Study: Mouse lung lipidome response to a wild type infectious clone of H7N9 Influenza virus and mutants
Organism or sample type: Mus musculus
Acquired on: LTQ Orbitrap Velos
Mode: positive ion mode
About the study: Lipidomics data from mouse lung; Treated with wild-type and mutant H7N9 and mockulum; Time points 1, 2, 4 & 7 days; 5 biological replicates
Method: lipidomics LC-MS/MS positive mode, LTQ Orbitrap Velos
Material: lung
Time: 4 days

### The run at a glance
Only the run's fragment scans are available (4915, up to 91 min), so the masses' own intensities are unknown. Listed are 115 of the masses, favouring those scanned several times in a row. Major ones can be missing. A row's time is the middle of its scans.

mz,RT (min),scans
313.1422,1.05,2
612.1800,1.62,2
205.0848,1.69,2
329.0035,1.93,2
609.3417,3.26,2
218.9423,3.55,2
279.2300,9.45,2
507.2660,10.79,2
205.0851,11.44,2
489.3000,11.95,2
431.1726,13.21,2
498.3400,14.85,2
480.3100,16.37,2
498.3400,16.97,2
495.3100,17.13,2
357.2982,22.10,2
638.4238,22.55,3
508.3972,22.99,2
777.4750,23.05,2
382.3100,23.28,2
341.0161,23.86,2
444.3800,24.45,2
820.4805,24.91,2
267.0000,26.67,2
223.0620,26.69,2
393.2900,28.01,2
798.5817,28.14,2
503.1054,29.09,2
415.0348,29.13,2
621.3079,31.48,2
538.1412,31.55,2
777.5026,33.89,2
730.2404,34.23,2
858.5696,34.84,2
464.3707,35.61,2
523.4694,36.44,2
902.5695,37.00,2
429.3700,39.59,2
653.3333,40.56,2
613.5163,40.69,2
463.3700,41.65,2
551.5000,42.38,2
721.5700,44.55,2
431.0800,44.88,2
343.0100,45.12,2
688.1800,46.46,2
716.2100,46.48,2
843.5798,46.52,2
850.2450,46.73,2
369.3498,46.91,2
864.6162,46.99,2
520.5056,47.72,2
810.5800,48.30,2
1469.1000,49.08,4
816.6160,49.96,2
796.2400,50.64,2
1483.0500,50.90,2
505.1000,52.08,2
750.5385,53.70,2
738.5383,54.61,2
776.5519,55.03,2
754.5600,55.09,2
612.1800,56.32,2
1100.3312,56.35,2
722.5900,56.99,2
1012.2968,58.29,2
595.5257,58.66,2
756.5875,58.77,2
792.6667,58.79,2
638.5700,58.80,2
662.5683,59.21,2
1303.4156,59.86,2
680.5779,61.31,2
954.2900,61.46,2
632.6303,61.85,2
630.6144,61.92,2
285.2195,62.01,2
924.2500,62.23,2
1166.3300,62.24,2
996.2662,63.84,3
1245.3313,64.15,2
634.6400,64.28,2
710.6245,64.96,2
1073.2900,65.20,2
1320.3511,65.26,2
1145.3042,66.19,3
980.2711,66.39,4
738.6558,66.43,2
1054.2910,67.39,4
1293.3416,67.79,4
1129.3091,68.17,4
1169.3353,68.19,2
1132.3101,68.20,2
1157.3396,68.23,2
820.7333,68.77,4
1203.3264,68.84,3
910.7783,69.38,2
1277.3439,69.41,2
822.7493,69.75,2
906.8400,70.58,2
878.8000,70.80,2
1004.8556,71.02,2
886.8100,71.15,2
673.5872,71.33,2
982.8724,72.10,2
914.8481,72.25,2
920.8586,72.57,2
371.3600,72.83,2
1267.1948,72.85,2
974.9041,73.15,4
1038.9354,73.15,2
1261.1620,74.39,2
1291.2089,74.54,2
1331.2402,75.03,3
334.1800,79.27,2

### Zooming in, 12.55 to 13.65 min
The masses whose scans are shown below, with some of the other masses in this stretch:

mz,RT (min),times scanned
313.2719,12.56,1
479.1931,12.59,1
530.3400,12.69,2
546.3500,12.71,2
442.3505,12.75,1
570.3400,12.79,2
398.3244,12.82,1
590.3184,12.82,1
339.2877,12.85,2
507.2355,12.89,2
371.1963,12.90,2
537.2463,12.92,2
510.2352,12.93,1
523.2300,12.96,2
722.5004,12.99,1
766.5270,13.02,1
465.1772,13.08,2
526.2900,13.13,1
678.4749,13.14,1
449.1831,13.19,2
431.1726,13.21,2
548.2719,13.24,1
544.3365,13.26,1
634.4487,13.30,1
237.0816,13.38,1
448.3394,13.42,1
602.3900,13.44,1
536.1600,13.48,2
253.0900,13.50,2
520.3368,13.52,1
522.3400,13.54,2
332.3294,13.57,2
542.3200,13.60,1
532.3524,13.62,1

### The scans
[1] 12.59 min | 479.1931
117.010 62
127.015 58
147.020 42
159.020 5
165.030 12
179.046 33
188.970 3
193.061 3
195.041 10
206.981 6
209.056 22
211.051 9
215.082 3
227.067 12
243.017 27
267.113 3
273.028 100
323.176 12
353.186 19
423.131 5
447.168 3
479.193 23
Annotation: Likely formula C21H36O8P2 ([M+H]+, ion C21H37O8P2+).
Fragment ions:
479.193 = precursor
423.131 = C17H29O8P2+ (loss of C4H8)
353.186 = C19H30O4P+
323.176 = C18H28O3P+
273.028 = C7H15O7P2+
243.017 = C6H13O6P2+
211.051 = C10H12O3P+
209.056 = C7H14O5P+
206.981 = C2H9O7P2+
195.041 = C6H12O5P+
179.046 = C6H12O4P+
165.030 = C5H10O4P+
159.020 = C6H8O3P+
147.020 = C5H8O3P+
127.015 = C2H8O4P+
Candidates for C21H36O8P2 [M+H]+, with the chance of each:
0.13 COP(=O)(OC)OCC1(CO)COP(Oc2ccc(C(C)(C)C)cc2C(C)(C)C)OC1 (in silico)
0.87 something else

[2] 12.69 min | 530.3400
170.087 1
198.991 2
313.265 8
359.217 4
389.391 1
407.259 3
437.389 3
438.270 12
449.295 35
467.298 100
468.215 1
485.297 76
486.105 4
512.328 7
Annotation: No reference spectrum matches. Ranked ion formulas (unconfirmed): C26H48N3O8+ 0.09.

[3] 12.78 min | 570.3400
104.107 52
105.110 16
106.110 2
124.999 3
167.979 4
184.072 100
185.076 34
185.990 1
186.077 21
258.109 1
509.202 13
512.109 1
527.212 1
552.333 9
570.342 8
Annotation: Ion formula probably C30H51NO7P+. The selected precursor is its M+2 isotope peak.

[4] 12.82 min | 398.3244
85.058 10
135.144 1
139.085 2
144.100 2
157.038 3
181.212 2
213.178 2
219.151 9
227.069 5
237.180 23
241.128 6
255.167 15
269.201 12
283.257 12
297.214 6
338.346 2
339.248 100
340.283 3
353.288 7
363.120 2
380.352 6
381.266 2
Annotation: Ion formula C23H44NO4+; adduct and structure open. This scan alone may not settle the call. Some main peaks are unassigned, so the spectrum may be mixed.

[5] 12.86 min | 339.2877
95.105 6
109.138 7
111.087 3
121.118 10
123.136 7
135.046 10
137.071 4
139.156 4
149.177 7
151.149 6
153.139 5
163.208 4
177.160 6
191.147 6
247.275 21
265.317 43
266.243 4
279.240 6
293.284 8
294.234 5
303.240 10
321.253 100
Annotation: Ion formula C21H39O3+; adduct and structure open. This scan alone may not settle the call. Some main peaks are unassigned, so the spectrum may be mixed.

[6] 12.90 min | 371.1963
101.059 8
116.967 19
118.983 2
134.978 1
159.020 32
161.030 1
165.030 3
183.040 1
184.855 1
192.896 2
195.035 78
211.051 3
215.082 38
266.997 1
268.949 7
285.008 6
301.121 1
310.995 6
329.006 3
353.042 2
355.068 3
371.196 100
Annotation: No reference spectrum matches. Ranked ion formulas (unconfirmed): C19H32O5P+ 0.11. Small ions: 101.059 C5H9O2+.

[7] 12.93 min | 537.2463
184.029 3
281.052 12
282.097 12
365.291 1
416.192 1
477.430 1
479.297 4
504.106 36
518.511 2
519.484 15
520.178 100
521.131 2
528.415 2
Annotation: Reads as siloxane background ion. This scan alone may not settle the call.

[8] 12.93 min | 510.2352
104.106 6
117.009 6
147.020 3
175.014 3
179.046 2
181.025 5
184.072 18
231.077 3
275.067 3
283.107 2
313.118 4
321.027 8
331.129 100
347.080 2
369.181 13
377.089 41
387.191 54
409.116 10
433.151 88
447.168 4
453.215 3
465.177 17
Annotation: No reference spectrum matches. Formula: undetermined. Mass differences fit C2H7N to 465.177. Small ions: 104.106 C5H14NO+.

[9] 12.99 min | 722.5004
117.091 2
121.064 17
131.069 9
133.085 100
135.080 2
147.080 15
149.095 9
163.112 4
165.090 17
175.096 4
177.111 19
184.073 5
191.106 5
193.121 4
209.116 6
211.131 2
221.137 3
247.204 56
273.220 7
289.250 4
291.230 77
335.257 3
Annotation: [M+NH4]+ of C37H68O12; a weak lead is CCCCCCCCCc1ccc(OCCOCCOCCOCCOCCOCCOCCOCCOCCOCCOCCO)cc1 or something close to it. Class: Phenol ethers.
Fragment ions:
291.230 = C19H31O2+
273.220 = C19H29O+
247.204 = C17H27O+
209.116 = C12H17O3+
193.121 = C12H17O2+
191.106 = C12H15O2+
177.111 = C8H17O4+
175.096 = C8H15O4+
165.090 = C10H13O2+
149.095 = C10H13O+
147.080 = C10H11O+
133.085 = C6H13O3+
131.069 = C6H11O3+
121.064 = C8H9O+
Candidates for C37H68O12 [M+NH4]+, with the chance of each:
0.28 CCCCCCCCCc1ccc(OCCOCCOCCOCCOCCOCCOCCOCCOCCOCCOCCO)cc1
0.05 CCCCCCC(C)(C)c1ccc(OCCOCCOCCOCCOCCOCCOCCOCCOCCOCCOCCO)cc1
0.05 CCC(C)CCC(CC)c1ccc(OCCOCCOCCOCCOCCOCCOCCOCCOCCOCCOCCO)cc1
0.04 CCCCCC(C)(CC)c1ccc(OCCOCCOCCOCCOCCOCCOCCOCCOCCOCCOCCO)cc1
0.58 something else

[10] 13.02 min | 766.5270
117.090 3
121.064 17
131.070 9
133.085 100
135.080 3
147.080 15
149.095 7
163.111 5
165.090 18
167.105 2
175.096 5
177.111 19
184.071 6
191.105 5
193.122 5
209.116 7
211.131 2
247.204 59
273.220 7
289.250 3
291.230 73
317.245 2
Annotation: [M+NH4]+ of C39H72O13; a weak lead is CCCCCCCCCc1ccc(OCCOCCOCCOCCOCCOCCOCCOCCOCCOCCOCCOCCO)cc1 or something close to it. Class: Phenol ethers.
Fragment ions:
291.230 = C19H31O2+
273.220 = C19H29O+
247.204 = C17H27O+
209.116 = C12H17O3+
193.122 = C12H17O2+
191.105 = C12H15O2+
177.111 = C8H17O4+
175.096 = C8H15O4+
165.090 = C10H13O2+
163.111 = C11H15O+
149.095 = C10H13O+
147.080 = C10H11O+
133.085 = C6H13O3+
131.070 = C6H11O3+
121.064 = C8H9O+
Candidates for C39H72O13 [M+NH4]+, with the chance of each:
0.29 CCCCCCCCCc1ccc(OCCOCCOCCOCCOCCOCCOCCOCCOCCOCCOCCOCCO)cc1
0.04 CCC(C)CCC(CC)c1ccc(OCCOCCOCCOCCOCCOCCOCCOCCOCCOCCOCCOCCO)cc1
0.03 CCCCCCC(C)(C)c1ccc(OCCOCCOCCOCCOCCOCCOCCOCCOCCOCCOCCOCCO)cc1
0.64 something else

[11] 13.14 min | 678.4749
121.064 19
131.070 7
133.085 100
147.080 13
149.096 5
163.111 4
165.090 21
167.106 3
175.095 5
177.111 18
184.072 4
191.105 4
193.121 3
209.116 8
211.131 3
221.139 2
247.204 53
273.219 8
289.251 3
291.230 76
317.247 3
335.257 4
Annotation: [M+NH4]+ of C35H64O11; a weak lead is CCCCCCCCCc1ccc(OCCOCCOCCOCCOCCOCCOCCOCCOCCOCCO)cc1 or something close to it. Class: Phenol ethers.
Fragment ions:
291.230 = C19H31O2+
273.219 = C19H29O+
247.204 = C17H27O+
209.116 = C12H17O3+
191.105 = C12H15O2+
177.111 = C8H17O4+
175.095 = C8H15O4+
165.090 = C10H13O2+
163.111 = C11H15O+
149.096 = C10H13O+
147.080 = C10H11O+
133.085 = C6H13O3+
131.070 = C6H11O3+
121.064 = C8H9O+
Candidates for C35H64O11 [M+NH4]+, with the chance of each:
0.19 CCCCCCCCCc1ccc(OCCOCCOCCOCCOCCOCCOCCOCCOCCOCCO)cc1
0.06 CC(C)CC(C)CC(C)c1ccc(OCCOCCOCCOCCOCCOCCOCCOCCOCCOCCO)cc1
0.06 CCC(C)CCC(CC)c1ccc(OCCOCCOCCOCCOCCOCCOCCOCCOCCOCCO)cc1
0.04 CCCCCCC(C)(C)c1ccc(OCCOCCOCCOCCOCCOCCOCCOCCOCCOCCO)cc1
0.03 CC(C)CCCCCCc1ccc(OCCOCCOCCOCCOCCOCCOCCOCCOCCOCCO)cc1
0.62 something else

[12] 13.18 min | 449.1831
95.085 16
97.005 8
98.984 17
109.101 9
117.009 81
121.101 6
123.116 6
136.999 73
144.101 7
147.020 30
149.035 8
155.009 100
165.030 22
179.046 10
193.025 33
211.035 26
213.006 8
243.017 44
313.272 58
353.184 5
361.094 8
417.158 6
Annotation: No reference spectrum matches. Ranked ion formulas (unconfirmed): C20H35O7P2+ 0.56. If right, neutral C20H34O7P2, [M+H]+. Under C20H35O7P2+: fragment formulas: 417.158 C19H31O6P2+, 361.094 C15H23O6P2+, 243.017 C6H13O6P2+, 213.006 C5H11O5P2+, 179.046 C6H12O4P+, 165.030 C5H10O4P+, 149.035 C5H10O3P+, 147.020 C5H8O3P+, 136.999 C3H6O4P+, 123.116 C9H15+, 121.101 C9H13+, 109.101 C8H13+, 98.984 H4O4P+, 97.005 CH6O3P+, 95.085 C7H11+.

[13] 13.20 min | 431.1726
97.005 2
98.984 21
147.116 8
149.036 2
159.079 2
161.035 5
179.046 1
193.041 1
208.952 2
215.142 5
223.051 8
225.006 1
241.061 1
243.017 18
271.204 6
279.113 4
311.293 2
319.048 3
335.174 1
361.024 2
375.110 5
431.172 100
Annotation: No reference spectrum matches. Ranked ion formulas (unconfirmed): C20H33O6P2+ 0.15. Mass differences fit C4H8 to 375.110. Small ions: 147.116 C11H15+.

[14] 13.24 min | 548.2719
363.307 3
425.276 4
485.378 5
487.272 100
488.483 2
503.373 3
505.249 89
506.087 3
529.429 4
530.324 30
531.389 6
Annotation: Ion formula probably C27H44NNaO7P+. This scan alone may not settle the call. Some main peaks are unassigned, so the spectrum may be mixed.

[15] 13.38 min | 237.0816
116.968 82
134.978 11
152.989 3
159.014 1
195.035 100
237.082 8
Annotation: Reads as inorganic or metal-containing ion.

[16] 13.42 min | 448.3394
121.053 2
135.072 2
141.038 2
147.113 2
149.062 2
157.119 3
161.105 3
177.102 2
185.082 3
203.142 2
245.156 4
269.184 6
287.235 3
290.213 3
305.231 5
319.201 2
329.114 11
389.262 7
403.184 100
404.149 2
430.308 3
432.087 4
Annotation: Ion formula probably C27H46NO4+. Some main peaks are unassigned, so the spectrum may be mixed.

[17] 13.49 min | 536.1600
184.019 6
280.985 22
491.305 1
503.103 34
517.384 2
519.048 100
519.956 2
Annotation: Reads as siloxane background ion. This scan alone may not settle the call.

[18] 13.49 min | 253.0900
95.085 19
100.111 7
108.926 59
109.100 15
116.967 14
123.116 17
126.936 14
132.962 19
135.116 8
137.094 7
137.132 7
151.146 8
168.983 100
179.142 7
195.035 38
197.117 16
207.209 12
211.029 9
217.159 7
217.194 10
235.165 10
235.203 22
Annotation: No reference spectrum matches. Formula: undetermined. Small ions: 135.116 C10H15+, 123.116 C9H15+, 109.100 C8H13+, 95.085 C7H11+.

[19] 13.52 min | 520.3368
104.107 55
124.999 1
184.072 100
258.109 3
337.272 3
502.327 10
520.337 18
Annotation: [M+H]+ of LPC 18:2, C26H50NO7P (rule-based lipid annotation).
Fragment ions:
520.337 = precursor
502.327 = C26H49NO6P+ (loss of H2O)
184.072 = C5H15NO4P+
104.107 = C5H14NO+

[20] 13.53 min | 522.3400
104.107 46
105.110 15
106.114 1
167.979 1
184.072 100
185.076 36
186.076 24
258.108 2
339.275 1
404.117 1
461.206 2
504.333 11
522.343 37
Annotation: Ion formula probably C26H51NO7P+. The selected precursor is its M+2 isotope peak.

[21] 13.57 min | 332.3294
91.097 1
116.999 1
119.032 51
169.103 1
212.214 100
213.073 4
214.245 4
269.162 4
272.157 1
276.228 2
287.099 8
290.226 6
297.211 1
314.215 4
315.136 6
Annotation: Ion formula C23H42N+; adduct and structure open. This scan alone may not settle the call. Some main peaks are unassigned, so the spectrum may be mixed.

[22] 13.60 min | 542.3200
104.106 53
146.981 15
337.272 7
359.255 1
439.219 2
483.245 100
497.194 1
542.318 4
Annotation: Appears at about the same time as scan 19, and together they fit one molecule, C26H50NO7P, as [M+H]+ there and [M+Na]+ here. The ion is then C26H50NNaO7P+.
Fragment ions:
542.318 = precursor
483.245 = C23H41NaO7P+ (loss of C3H9N)
146.981 = C2H5NaO4P+
104.106 = C5H14NO+

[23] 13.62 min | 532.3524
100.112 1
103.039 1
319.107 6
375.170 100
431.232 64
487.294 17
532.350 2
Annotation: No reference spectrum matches. Ranked ion formulas (unconfirmed): C31H51NO4P+ 0.23. Mass differences fit C2H7N to 487.294.

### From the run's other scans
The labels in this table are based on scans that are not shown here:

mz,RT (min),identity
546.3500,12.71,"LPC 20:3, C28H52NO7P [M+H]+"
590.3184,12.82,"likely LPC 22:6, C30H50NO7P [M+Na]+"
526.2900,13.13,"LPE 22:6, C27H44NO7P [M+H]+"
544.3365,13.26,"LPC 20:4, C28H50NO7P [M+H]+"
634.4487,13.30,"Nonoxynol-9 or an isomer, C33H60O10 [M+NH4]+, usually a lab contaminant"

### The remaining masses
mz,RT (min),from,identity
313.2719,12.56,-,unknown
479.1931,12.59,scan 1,probably C21H36O8P2 [M+H]+
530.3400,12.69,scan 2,unknown
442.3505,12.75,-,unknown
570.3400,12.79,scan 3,perhaps an isotope peak of C30H51NO7P+
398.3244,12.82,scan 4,probably C23H44NO4+ (the spectrum may be mixed)
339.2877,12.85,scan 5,probably C21H39O3+ (the spectrum may be mixed)
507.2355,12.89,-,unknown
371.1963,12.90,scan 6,unknown
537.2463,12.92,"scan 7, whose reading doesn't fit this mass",unknown
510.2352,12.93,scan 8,unknown
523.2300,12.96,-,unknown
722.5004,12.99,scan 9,"tentatively CCCCCCCCCc1ccc(OCCOCCOCCOCCOCCOCCOCCOCCOCCOCCOCCO)cc1 or an isomer, C37H68O12 [M+NH4]+, usually a lab contaminant"
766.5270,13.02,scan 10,"tentatively CCCCCCCCCc1ccc(OCCOCCOCCOCCOCCOCCOCCOCCOCCOCCOCCOCCO)cc1 or an isomer, C39H72O13 [M+NH4]+, usually a lab contaminant"
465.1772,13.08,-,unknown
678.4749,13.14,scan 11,"tentatively CCCCCCCCCc1ccc(OCCOCCOCCOCCOCCOCCOCCOCCOCCOCCO)cc1 or an isomer, C35H64O11 [M+NH4]+, usually a lab contaminant"
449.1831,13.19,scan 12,unknown
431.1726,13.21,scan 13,unknown
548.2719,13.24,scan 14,tentatively C27H44NNaO7P+ (the spectrum may be mixed)
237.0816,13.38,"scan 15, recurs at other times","probably an inorganic or metal-containing ion (perhaps background, or a peak's tail)"
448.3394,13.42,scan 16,tentatively C27H46NO4+ (the spectrum may be mixed)
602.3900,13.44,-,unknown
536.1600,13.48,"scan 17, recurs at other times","probably a siloxane background ion (perhaps background, or a peak's tail)"
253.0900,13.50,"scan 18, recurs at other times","unknown (perhaps background, or a peak's tail)"
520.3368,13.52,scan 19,"LPC 18:2, C26H50NO7P [M+H]+"
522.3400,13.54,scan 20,perhaps an isotope peak of C26H51NO7P+
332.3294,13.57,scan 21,probably C23H42N+ (the spectrum may be mixed)
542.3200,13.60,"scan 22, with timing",probably [M+Na]+ of the molecule that gives 520.3368 (LPC 18:2)
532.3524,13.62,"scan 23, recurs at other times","unknown (perhaps background, or a peak's tail)"

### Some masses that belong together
- At 13.52 min, 2 masses probably come from one molecule, LPC 18:2 (C26H50NO7P): 520.3368 [M+H]+ and 542.3200 [M+Na]+.